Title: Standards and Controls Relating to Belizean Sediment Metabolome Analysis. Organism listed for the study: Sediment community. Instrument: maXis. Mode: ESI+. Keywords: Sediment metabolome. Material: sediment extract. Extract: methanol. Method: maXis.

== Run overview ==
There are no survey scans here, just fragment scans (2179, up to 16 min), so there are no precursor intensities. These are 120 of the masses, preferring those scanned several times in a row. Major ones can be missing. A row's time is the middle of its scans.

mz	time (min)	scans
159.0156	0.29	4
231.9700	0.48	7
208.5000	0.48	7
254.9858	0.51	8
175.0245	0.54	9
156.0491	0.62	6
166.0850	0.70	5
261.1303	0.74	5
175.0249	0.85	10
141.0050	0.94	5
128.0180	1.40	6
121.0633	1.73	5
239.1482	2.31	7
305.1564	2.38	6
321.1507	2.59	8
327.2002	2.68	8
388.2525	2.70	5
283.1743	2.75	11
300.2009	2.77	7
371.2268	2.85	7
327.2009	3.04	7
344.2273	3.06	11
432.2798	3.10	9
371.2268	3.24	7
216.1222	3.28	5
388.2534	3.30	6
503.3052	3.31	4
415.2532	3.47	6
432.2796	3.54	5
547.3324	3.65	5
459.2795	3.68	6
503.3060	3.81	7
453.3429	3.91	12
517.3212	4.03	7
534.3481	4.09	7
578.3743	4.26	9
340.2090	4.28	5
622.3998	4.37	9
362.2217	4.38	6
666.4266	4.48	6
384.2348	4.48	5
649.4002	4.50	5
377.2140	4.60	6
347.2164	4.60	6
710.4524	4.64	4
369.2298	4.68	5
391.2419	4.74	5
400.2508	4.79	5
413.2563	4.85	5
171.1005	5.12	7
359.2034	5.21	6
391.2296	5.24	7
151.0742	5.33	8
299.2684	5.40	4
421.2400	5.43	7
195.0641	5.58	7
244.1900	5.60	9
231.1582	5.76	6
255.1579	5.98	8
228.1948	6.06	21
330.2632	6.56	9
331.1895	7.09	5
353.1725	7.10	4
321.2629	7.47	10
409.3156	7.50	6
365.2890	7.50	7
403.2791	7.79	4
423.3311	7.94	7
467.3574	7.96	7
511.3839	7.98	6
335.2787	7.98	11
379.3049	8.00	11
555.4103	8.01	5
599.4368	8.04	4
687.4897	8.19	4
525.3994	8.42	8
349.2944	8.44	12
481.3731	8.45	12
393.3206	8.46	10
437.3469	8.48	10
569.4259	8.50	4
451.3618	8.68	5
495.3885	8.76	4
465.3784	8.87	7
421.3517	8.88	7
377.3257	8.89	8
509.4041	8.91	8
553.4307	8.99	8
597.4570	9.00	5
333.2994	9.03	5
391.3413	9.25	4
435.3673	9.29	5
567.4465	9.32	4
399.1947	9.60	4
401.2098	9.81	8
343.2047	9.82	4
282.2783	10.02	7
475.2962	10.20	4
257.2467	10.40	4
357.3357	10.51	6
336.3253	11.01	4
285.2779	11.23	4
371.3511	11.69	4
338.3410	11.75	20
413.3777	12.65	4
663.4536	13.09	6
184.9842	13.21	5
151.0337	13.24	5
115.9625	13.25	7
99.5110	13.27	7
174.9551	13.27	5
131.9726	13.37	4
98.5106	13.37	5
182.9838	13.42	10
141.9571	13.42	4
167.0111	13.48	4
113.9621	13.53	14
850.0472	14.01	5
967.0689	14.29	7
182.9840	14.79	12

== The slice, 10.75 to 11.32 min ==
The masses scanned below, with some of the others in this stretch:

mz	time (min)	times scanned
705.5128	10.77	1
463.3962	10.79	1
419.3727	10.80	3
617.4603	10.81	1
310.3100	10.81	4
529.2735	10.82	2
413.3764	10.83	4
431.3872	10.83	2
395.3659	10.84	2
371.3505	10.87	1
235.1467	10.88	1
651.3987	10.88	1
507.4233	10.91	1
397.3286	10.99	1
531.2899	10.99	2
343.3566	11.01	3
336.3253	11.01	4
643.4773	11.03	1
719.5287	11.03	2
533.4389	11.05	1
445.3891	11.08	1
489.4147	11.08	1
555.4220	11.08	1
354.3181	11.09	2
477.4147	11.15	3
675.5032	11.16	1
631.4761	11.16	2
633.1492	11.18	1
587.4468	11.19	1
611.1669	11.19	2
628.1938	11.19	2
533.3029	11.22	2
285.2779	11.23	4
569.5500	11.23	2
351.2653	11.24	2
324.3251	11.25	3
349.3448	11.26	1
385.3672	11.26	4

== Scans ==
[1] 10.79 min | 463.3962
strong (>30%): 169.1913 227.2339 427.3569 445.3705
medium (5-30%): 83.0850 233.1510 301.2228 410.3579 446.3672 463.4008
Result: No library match. Formula: undetermined. Losses from the precursor: NH3 to 446.3672. By mass alone: 83.0850 C6H11+.

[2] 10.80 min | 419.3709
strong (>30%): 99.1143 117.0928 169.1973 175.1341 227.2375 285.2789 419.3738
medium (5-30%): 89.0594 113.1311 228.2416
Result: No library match. Formula: undetermined. By mass alone: 113.1311 C8H17+, 89.0594 C4H9O2+.

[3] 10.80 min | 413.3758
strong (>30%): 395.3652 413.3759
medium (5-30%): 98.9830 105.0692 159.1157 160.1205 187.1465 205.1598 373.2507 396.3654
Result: Tentative composition C29H49O+.

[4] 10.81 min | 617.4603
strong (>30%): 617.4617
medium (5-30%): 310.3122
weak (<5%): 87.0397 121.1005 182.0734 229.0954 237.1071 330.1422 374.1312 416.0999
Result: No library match. Formula: undetermined. By mass alone: 121.1005 C9H13+.

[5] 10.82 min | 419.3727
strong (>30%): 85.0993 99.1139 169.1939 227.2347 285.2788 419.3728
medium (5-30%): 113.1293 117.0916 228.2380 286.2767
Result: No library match. Formula: undetermined. By mass alone: 169.1939 C12H25+.

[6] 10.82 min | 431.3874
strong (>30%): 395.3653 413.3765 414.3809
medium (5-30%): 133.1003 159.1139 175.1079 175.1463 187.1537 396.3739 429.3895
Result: Ion formula C29H51O2+; adduct and structure open.
Peak formulas, by exact mass: 133.1003: C10H13+ | 175.1463: C13H19+ | 395.3653: C29H47+ (2 H2O lost) | 396.3739: C29H48+• | 413.3765: C29H49O+ (H2O lost)

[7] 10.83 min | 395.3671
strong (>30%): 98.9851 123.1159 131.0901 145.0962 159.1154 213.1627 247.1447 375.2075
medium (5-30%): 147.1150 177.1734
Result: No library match. Formula: undetermined. By mass alone: 159.1154 C12H15+, 145.0962 C6H13N2O2+, 123.1159 C9H15+.

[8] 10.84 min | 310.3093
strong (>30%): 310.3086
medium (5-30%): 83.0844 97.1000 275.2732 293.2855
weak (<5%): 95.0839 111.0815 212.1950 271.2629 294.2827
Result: Ion formula C20H40NO+; adduct and structure open.

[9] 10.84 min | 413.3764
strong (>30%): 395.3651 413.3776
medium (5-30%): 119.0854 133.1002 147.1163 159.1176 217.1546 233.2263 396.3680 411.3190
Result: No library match. Tentative formulas, best first: C29H49O+, score 0.61. If C29H49O+: fragment formulas: 395.3651 C29H47+, 147.1163 C11H15+, 133.1002 C10H13+, 119.0854 C9H11+. Losses from the precursor: H2O to 395.3651.

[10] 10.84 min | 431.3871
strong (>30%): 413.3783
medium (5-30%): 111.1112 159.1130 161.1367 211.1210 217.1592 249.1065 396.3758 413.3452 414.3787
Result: Tentative composition C29H51O2+. Much of the strong signal is not assigned to this ion.

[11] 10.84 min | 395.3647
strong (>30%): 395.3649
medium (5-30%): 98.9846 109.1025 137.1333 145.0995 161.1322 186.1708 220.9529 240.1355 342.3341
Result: Tentative composition C29H47+. This ion alone may not settle the call.

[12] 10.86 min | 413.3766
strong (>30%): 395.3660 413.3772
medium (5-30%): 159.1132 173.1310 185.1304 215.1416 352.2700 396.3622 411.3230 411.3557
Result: Ion formula C29H49O+; adduct and structure open.

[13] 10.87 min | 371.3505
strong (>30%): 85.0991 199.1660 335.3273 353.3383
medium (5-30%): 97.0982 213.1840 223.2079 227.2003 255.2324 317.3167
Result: Tentative composition C23H47O3+. Much of the strong signal is not assigned to this ion.

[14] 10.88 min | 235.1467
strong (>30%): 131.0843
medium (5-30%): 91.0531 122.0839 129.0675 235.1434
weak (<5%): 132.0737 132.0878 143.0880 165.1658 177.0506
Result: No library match. Tentative formulas, best first: C18H19+, score 0.31. By mass alone: 131.0843 C10H11+, 91.0531 C7H7+.

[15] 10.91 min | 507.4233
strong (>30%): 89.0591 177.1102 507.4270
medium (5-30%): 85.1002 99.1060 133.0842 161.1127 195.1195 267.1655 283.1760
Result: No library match. Formula: undetermined. By mass alone: 89.0591 C4H9O2+, 85.1002 C6H13+.

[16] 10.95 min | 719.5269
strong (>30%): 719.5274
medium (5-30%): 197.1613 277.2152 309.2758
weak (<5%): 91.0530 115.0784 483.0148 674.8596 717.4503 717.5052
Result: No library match. Formula: undetermined. By mass alone: 91.0530 C7H7+.

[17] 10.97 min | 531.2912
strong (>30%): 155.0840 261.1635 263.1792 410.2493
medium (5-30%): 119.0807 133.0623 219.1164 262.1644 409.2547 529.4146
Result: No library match. Formula: undetermined. By mass alone: 155.0840 C12H11+, 119.0807 C4H11N2O2+.

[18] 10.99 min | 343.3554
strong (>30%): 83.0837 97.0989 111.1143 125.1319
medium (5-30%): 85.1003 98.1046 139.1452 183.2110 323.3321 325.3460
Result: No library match. Formula: undetermined. By mass alone: 125.1319 C9H17+, 85.1003 C6H13+.

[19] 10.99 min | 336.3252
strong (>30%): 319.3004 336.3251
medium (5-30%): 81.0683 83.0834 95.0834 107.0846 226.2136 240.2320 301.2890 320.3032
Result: Ion formula C22H42NO+; adduct and structure open.

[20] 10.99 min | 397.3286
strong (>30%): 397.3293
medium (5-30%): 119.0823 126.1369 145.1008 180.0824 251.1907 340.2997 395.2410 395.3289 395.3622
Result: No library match. Formula: undetermined. By mass alone: 145.1008 C11H13+.

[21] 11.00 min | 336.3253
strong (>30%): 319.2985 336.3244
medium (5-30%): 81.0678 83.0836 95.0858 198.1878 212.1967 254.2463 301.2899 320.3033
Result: A weak lead: FA 22:2 amide, C22H41NO, [M+H]+.
Peak formulas, by exact mass: 95.0858: C7H11+ | 254.2463: C16H32NO+ (C6H10 lost) | 319.2985: C22H39O+ (NH3 lost) | 336.3244: C22H42NO+ precursor

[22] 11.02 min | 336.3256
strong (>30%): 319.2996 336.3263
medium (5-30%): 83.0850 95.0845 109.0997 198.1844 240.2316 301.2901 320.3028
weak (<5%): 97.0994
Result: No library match. Formula: undetermined. By mass alone: 109.0997 C8H13+, 95.0845 C7H11+, 83.0850 C6H11+.

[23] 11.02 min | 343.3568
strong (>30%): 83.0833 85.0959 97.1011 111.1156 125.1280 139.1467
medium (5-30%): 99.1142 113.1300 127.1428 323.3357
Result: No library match. Formula: undetermined. By mass alone: 139.1467 C10H19+, 111.1156 C8H15+, 97.1011 C7H13+.

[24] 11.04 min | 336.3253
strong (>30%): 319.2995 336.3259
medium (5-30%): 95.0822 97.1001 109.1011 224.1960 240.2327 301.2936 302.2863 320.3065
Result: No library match. Formula: undetermined. By mass alone: 109.1011 C8H13+, 97.1001 C7H13+.

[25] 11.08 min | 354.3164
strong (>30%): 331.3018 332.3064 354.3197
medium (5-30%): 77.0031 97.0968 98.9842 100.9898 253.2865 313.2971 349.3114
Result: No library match. Formula: undetermined.

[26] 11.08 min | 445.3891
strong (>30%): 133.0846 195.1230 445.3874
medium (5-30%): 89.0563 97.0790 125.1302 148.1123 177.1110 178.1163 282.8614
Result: Tentative composition C26H53O5+. A better scan would help confirm this.

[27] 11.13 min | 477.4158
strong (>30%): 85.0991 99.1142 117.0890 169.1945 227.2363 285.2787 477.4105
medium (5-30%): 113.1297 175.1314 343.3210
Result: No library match. Formula: undetermined. By mass alone: 169.1945 C12H25+.

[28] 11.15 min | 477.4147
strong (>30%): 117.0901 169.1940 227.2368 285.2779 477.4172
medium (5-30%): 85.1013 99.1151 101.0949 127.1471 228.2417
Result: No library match. Formula: undetermined. By mass alone: 169.1940 C12H25+, 127.1471 C9H19+, 117.0901 C6H13O2+, 85.1013 C6H13+.

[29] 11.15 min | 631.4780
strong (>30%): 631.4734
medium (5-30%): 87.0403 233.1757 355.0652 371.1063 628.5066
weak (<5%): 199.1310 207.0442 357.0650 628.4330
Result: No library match. Formula: undetermined.

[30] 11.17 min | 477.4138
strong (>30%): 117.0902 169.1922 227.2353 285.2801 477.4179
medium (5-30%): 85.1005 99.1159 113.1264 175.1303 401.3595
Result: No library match. Formula: undetermined. By mass alone: 117.0902 C6H13O2+, 99.1159 C7H15+, 85.1005 C6H13+.

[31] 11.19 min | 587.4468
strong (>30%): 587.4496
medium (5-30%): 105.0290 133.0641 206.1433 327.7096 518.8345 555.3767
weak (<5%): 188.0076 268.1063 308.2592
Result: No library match. Formula: undetermined.

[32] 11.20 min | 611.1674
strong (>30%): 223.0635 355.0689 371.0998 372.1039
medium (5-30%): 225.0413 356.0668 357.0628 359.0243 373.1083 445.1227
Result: Reads as siloxane background ion. A better scan would help confirm this.

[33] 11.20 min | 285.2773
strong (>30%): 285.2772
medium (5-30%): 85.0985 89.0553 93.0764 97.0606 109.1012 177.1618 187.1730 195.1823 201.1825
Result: Tentative composition C18H37O2+.

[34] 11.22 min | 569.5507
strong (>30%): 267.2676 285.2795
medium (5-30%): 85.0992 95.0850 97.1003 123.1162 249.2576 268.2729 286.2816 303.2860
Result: Tentative composition C36H73O4+. A better scan would help confirm this.

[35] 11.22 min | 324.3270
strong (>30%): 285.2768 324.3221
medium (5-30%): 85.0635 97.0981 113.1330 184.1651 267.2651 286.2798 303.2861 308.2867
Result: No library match. Formula: undetermined.

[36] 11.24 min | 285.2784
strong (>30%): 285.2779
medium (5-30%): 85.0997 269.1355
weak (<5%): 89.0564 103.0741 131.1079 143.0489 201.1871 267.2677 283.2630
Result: A weak lead: FA 18:0, C18H36O2, [M+H]+.

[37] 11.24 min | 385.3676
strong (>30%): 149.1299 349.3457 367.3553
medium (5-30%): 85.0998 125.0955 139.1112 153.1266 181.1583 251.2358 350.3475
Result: Ion C24H49O3+, likely [M+H]+ of C24H48O3; structure open.

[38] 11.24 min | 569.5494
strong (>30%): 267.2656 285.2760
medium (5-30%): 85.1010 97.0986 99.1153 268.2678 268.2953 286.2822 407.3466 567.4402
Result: Elutes with scan 36, and together they fit one molecule, C18H36O2, as [M+H]+ there and [2M+H]+ here. So this ion is probably C36H73O4+.
Peak formulas, by exact mass: 85.1010: C6H13+ | 99.1153: C7H15+ | 267.2656: C18H35O+ | 285.2760: C18H37O2+

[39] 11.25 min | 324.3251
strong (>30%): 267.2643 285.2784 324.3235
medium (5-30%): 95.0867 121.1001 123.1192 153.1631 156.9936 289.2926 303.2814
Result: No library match. Formula: undetermined. By mass alone: 153.1631 C11H21+, 121.1001 C9H13+.

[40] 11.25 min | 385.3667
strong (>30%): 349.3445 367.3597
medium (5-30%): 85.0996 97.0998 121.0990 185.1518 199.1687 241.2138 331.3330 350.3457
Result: Ion C24H49O3+, likely [M+H]+ of C24H48O3; structure open.
Peak formulas, by exact mass: 85.0996: C6H13+ | 97.0998: C7H13+ | 185.1518: C11H21O2+ | 199.1687: C12H23O2+ | 241.2138: C15H29O2+ | 331.3330: C24H43+ (3 H2O lost) | 349.3445: C24H45O+ (2 H2O lost)

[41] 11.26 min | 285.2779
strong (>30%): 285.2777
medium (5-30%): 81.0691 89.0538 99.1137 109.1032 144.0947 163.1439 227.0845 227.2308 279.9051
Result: Ion formula C18H37O2+; adduct and structure open. A better scan would help confirm this.

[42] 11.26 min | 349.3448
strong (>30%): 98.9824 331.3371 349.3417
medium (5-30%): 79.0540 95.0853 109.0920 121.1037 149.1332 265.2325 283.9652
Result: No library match. Formula: undetermined. By mass alone: 95.0853 C7H11+, 79.0540 C6H7+.

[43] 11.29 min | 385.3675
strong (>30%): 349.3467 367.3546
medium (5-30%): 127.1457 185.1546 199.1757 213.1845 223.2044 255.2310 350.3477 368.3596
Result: Tentative composition C24H49O3+.

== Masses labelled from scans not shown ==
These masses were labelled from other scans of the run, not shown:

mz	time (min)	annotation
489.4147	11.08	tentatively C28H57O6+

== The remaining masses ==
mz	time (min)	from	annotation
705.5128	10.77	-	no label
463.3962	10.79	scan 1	no label
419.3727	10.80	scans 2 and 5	no label
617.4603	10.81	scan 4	no label
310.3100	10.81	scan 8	probably C20H40NO+
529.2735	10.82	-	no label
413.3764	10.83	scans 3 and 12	tentatively C29H49O+
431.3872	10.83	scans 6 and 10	C29H51O2+
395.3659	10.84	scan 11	tentatively C29H47+
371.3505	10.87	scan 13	tentatively C23H47O3+ (the spectrum may be mixed)
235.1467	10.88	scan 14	no label
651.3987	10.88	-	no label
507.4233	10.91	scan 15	no label
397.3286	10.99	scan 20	no label
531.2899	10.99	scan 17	no label
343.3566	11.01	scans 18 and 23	no label
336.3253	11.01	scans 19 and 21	tentatively FA 22:2 amide, C22H41NO [M+H]+, usually a lab contaminant
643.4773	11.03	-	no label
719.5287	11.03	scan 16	no label
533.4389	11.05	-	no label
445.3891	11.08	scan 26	tentatively C26H53O5+
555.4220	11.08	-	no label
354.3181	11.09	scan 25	no label
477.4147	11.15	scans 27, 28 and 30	no label
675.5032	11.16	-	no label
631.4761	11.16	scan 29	no label
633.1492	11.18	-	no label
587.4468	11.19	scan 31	no label
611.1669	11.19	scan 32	probably a siloxane background ion
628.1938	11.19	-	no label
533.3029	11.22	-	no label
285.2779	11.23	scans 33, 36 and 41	tentatively FA 18:0, C18H36O2 [M+H]+
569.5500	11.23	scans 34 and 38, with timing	probably [2M+H]+ of the molecule that gives 285.2779 (tentatively FA 18:0)
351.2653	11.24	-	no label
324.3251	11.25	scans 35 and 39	no label
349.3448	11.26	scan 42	no label
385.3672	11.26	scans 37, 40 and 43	probably C24H48O3 [M+H]+

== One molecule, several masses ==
- At 11.23 min, 2 masses probably come from one molecule, tentatively FA 18:0 (C18H36O2): 285.2779 [M+H]+ and 569.5500 [2M+H]+.